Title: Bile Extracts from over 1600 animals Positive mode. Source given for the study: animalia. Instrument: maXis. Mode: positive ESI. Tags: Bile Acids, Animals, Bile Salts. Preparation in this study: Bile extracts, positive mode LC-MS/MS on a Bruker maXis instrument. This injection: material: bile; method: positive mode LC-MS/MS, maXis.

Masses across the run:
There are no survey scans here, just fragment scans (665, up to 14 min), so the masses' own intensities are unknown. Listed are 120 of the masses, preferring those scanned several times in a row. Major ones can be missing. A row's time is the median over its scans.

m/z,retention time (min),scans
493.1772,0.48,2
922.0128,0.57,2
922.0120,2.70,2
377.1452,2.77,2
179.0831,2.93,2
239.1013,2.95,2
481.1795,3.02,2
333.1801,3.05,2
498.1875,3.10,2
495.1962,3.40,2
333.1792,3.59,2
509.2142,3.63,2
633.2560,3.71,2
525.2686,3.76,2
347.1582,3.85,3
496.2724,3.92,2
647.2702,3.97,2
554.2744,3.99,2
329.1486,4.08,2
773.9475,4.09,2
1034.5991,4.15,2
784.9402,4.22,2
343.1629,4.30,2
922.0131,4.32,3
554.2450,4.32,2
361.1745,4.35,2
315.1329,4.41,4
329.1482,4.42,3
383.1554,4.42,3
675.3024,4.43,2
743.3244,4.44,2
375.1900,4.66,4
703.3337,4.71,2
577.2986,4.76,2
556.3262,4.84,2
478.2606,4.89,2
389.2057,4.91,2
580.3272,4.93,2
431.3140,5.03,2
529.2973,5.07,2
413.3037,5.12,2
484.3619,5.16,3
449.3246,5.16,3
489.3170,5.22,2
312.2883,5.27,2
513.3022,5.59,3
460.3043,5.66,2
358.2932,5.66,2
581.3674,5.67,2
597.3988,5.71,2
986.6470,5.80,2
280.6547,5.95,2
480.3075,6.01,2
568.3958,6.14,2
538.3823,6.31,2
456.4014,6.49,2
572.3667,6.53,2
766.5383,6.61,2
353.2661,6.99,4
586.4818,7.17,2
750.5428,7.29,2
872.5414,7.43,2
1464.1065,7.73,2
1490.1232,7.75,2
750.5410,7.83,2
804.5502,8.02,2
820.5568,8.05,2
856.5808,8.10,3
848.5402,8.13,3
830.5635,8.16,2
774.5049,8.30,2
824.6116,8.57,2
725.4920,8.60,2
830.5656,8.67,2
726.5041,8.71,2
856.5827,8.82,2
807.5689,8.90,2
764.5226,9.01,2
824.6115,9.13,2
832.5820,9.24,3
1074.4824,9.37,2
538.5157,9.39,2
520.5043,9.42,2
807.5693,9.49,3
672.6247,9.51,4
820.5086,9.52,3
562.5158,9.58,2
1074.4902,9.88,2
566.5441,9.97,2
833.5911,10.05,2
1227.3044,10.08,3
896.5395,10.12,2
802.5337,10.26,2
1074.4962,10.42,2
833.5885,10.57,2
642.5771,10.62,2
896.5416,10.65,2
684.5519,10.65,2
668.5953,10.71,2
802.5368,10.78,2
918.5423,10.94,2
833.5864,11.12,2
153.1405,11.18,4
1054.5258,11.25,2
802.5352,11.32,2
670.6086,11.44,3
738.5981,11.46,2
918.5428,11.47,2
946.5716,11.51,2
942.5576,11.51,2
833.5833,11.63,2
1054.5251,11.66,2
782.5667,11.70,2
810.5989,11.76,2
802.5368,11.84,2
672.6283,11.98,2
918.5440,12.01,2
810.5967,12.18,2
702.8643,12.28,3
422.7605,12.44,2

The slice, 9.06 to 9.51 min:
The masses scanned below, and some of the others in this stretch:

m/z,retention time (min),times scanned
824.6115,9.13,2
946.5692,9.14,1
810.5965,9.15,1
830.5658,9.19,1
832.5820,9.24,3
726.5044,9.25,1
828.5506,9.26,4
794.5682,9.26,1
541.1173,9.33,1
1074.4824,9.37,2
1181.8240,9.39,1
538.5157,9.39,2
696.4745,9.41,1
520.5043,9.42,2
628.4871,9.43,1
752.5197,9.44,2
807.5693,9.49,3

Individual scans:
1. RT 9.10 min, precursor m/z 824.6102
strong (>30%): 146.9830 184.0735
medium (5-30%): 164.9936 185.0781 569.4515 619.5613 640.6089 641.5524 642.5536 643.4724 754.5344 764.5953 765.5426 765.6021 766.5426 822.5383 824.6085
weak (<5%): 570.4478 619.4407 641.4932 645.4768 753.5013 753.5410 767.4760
Tentative composition C47H87NO8P+.
Fragment ions: 824.6085: C47H87NO8P+ precursor | 765.5426: C44H78O8P+ (loss of C3H9N) | 764.5953: C45H83NO6P+ (loss of C2H4O2) | 754.5344: C42H77NO8P+ (loss of C5H10) | 753.5410: C43H78O8P+ (loss of C4H9N) | 643.4724: C36H68O7P+ | 642.5536: C38H77NO4P+ | 641.4932: C37H70O6P+ | 619.5613: C40H75O4+ | 569.4515: C30H66O7P+ | 184.0735: C5H15NO4P+ | 164.9936: C4H6O5P+ | 146.9830: C4H4O4P+

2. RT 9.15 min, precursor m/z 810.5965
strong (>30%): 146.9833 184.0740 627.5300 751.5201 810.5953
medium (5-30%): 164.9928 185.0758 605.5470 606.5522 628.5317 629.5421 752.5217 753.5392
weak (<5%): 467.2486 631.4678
Ion formula C44H86NNaO8P+; adduct and structure open. Confidence 0.95. Likely class: Glycerophospholipids.
Fragment ions: 810.5953: C44H86NNaO8P+ precursor | 753.5392: C41H79NaO8P+ (loss of C3H7N) | 751.5201: C41H77NaO8P+ (loss of C3H9N) | 164.9928: C2H7NaO5P+ | 146.9833: C4H4O4P+

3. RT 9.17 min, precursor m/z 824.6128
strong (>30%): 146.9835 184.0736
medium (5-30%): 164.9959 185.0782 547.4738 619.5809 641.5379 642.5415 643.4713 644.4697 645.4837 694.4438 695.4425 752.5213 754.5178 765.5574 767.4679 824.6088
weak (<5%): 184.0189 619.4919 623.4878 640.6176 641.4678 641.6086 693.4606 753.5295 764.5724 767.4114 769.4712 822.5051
Ion C47H87NO8P+, likely [M+H]+ of C47H86NO8P; structure open. Confidence 0.85. Likely class: Glycerophospholipids.
Fragment ions: 824.6088: C47H87NO8P+ precursor | 752.5213: C42H75NO8P+ (loss of C5H12) | 645.4837: C36H70O7P+ | 643.4713: C36H68O7P+ | 641.6086: C40H81O5+ | 547.4738: C35H63O4+ | 184.0736: C5H15NO4P+ | 146.9835: C4H4O4P+

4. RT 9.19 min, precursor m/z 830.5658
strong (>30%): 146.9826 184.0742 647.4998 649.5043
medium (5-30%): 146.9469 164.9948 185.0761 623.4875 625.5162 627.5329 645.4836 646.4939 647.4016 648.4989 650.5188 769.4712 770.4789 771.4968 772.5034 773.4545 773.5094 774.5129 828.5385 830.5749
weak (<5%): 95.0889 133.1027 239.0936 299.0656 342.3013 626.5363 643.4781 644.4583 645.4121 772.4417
Ion formula C46H82NNaO8P+; adduct and structure open. Confidence 0.94. Likely class: Glycerophospholipids.
Fragment ions: 830.5749: C46H82NNaO8P+ precursor | 774.5129: C43H76NaO8P+• | 773.5094: C43H75NaO8P+ (loss of C3H7N) | 772.5034: C43H74NaO8P+• | 771.4968: C43H73NaO8P+ (loss of C3H9N) | 647.4016: C35H61NaO7P+ | 644.4583: C33H68NNaO7P+ | 342.3013: C20H40NO3+ | 146.9469: C3O5P+

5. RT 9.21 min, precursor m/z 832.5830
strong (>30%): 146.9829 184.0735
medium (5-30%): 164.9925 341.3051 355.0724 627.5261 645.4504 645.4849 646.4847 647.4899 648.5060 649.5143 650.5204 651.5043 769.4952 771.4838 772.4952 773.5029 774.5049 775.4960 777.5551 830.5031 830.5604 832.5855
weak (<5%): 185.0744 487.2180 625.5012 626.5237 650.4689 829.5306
Probably PC 40:7, C48H82NO8P, as [M+H]+. Confidence 0.84.
Fragment ions: 832.5855: C48H83NO8P+ precursor | 645.4849: C36H70O7P+ | 626.5237: C37H73NO4P+ | 355.0724: C19H16O5P+ | 341.3051: C21H41O3+ | 184.0735: C5H15NO4P+ | 146.9829: C4H4O4P+

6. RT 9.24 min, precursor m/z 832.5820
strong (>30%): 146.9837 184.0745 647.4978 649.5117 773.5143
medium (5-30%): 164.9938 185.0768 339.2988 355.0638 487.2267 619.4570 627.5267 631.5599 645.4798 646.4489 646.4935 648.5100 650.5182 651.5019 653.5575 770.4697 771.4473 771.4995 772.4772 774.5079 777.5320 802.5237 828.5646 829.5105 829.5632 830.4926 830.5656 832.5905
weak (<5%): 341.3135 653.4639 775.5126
Probably PC 40:7, C48H82NO8P, as [M+H]+. Confidence 0.84.
Fragment ions: 832.5905: C48H83NO8P+ precursor | 774.5079: C44H73NO8P+ (loss of C4H10) | 773.5143: C45H74O8P+ (loss of C3H9N) | 647.4978: C36H72O7P+ | 646.4935: C39H69NO4P+ | 164.9938: C4H6O5P+ | 146.9837: C4H4O4P+

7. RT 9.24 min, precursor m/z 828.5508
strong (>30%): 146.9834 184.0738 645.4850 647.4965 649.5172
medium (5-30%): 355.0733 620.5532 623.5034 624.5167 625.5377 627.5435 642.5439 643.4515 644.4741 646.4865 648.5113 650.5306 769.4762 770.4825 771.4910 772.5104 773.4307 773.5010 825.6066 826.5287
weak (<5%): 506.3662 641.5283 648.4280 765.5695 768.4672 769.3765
Tentatively the lipid PC 40:9 (C48H78NO8P, [M+H]+). Confidence 0.58.
Fragment ions: 773.5010: C44H72NO8P+• | 771.4910: C45H72O8P+ (loss of C3H7N) | 769.4762: C45H70O8P+ (loss of C3H9N) | 642.5439: C41H72NO4+ | 184.0738: C5H15NO4P+ | 146.9834: C4H4O4P+

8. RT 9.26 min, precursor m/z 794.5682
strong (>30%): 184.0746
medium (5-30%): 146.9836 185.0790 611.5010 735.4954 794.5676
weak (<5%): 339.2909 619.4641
Ion C45H81NO8P+, likely [M+H]+ of C45H80NO8P; structure open. Confidence 0.75. Likely class: Glycerophospholipids. A better scan would help confirm this.
Fragment ions: 794.5676: C45H81NO8P+ precursor | 735.4954: C42H72O8P+ (loss of C3H9N) | 146.9836: C4H4O4P+

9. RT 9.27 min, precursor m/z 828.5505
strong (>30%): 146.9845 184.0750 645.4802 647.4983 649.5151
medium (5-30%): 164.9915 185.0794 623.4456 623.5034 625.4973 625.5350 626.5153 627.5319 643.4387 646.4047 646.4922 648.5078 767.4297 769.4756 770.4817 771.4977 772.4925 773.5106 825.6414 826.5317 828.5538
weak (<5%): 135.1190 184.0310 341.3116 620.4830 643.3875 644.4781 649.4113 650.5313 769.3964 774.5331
Ion C46H80NNaO8P+, likely [M+Na]+ of C46H80NO8P; structure open. Confidence 0.75. Likely class: Glycerophospholipids.
Fragment ions: 828.5538: C46H80NNaO8P+ precursor | 772.4925: C42H72NNaO8P+ (loss of C4H8) | 770.4817: C43H72NaO8P+• | 769.4756: C43H71NaO8P+ (loss of C3H9N) | 626.5153: C40H68NO4+ | 184.0750: C12H10NO+ | 164.9915: C2H7NaO5P+ | 146.9845: C4H4O4P+

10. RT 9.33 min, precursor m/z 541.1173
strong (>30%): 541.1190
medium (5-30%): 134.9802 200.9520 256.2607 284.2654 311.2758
Likely siloxane background ion. A better scan would help confirm this. Confidence 0.93.

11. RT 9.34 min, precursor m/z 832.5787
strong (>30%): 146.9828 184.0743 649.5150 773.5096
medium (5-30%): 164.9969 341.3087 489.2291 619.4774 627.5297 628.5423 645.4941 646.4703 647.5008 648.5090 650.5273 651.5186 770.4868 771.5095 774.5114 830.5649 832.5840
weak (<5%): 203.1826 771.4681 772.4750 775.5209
Tentative composition C46H84NNaO8P+. Confidence 0.61. Likely class: Glycerophospholipids.
Fragment ions: 832.5840: C46H84NNaO8P+ precursor | 775.5209: C43H77NaO8P+ (loss of C3H7N) | 774.5114: C43H76NaO8P+• | 773.5096: C43H75NaO8P+ (loss of C3H9N) | 645.4941: C38H71NaO4P+

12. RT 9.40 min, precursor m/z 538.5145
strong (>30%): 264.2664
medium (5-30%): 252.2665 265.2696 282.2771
Level 3: Cer 18:1;O2/16:0 | C34H67NO3 | [M+H]+.
Fragment ions: 282.2771: C18H36NO+ | 264.2664: C18H34N+ | 252.2665: C17H34N+

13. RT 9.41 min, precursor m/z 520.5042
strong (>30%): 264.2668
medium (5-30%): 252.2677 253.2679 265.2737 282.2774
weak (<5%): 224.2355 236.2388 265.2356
Comes out with scan 12, and the two masses fit one molecule, C34H67NO3, as [M+H]+ there and [M+H-H2O]+ here. Cer 18:1;O2/16:0, C34H67NO3, [M+H-H2O]+; ceramide by its class-specific fragments.
Fragment ions: 282.2774: C18H36NO+ | 264.2668: C18H34N+ | 252.2677: C17H34N+ | 224.2355: C15H30N+

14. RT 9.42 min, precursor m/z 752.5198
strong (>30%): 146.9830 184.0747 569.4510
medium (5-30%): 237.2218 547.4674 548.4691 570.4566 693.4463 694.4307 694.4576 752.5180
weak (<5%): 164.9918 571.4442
Tentative composition C42H75NO8P+. Confidence 0.50.
Fragment ions: 752.5180: C42H75NO8P+ precursor | 693.4463: C39H66O8P+ (loss of C3H9N) | 237.2218: C16H29O+ | 184.0747: C12H10NO+ | 146.9830: C4H4O4P+

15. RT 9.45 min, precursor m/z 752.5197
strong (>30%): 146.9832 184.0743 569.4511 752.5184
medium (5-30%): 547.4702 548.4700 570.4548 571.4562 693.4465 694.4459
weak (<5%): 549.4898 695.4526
Tentative composition C42H75NO8P+. Confidence 0.50.
Fragment ions: 752.5184: C42H75NO8P+ precursor | 694.4459: C38H65NO8P+ (loss of C4H10) | 693.4465: C39H66O8P+ (loss of C3H9N) | 569.4511: C30H66O7P+ | 547.4702: C35H63O4+ | 146.9832: C4H4O4P+

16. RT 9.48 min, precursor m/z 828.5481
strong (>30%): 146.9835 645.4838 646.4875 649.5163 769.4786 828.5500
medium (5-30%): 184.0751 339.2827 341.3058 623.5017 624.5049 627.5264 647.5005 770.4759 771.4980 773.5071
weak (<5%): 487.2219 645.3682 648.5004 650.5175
Tentative composition C46H80NNaO8P+. Confidence 0.53.
Fragment ions: 828.5500: C46H80NNaO8P+ precursor | 770.4759: C42H70NNaO8P+ (loss of C4H10) | 769.4786: C43H71NaO8P+ (loss of C3H9N) | 648.5004: C42H66NO4+ | 624.5049: C35H72NNaO4P+ | 487.2219: C25H37NaO6P+ | 341.3058: C21H41O3+ | 184.0751: C12H10NO+ | 146.9835: C4H4O4P+

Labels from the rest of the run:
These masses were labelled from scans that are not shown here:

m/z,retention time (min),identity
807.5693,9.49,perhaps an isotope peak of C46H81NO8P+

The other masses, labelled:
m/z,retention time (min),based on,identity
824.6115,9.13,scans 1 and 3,probably C47H86NO8P [M+H]+
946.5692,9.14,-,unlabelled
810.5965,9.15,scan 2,C44H86NNaO8P+
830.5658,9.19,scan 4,C46H82NNaO8P+
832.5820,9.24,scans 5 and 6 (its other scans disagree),"likely PC 40:7, C48H82NO8P [M+H]+"
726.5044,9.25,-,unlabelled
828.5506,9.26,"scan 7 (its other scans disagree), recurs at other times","tentatively PC 40:9, C48H78NO8P [M+H]+ (perhaps background, or a peak's tail)"
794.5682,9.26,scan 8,probably C45H80NO8P [M+H]+
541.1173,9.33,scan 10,probably a siloxane background ion
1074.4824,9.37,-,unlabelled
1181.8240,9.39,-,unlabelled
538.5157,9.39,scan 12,"Cer 18:1;O2/16:0, C34H67NO3 [M+H]+"
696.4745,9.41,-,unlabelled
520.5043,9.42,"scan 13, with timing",probably [M+H-H2O]+ of the molecule that gives 538.5157 (Cer 18:1;O2/16:0)
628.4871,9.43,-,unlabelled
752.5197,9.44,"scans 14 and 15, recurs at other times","tentatively C42H75NO8P+ (perhaps background, or a peak's tail)"

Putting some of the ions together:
- At 9.39 min, 2 masses probably come from one molecule, Cer 18:1;O2/16:0 (C34H67NO3): 538.5157 [M+H]+ and 520.5043 [M+H-H2O]+.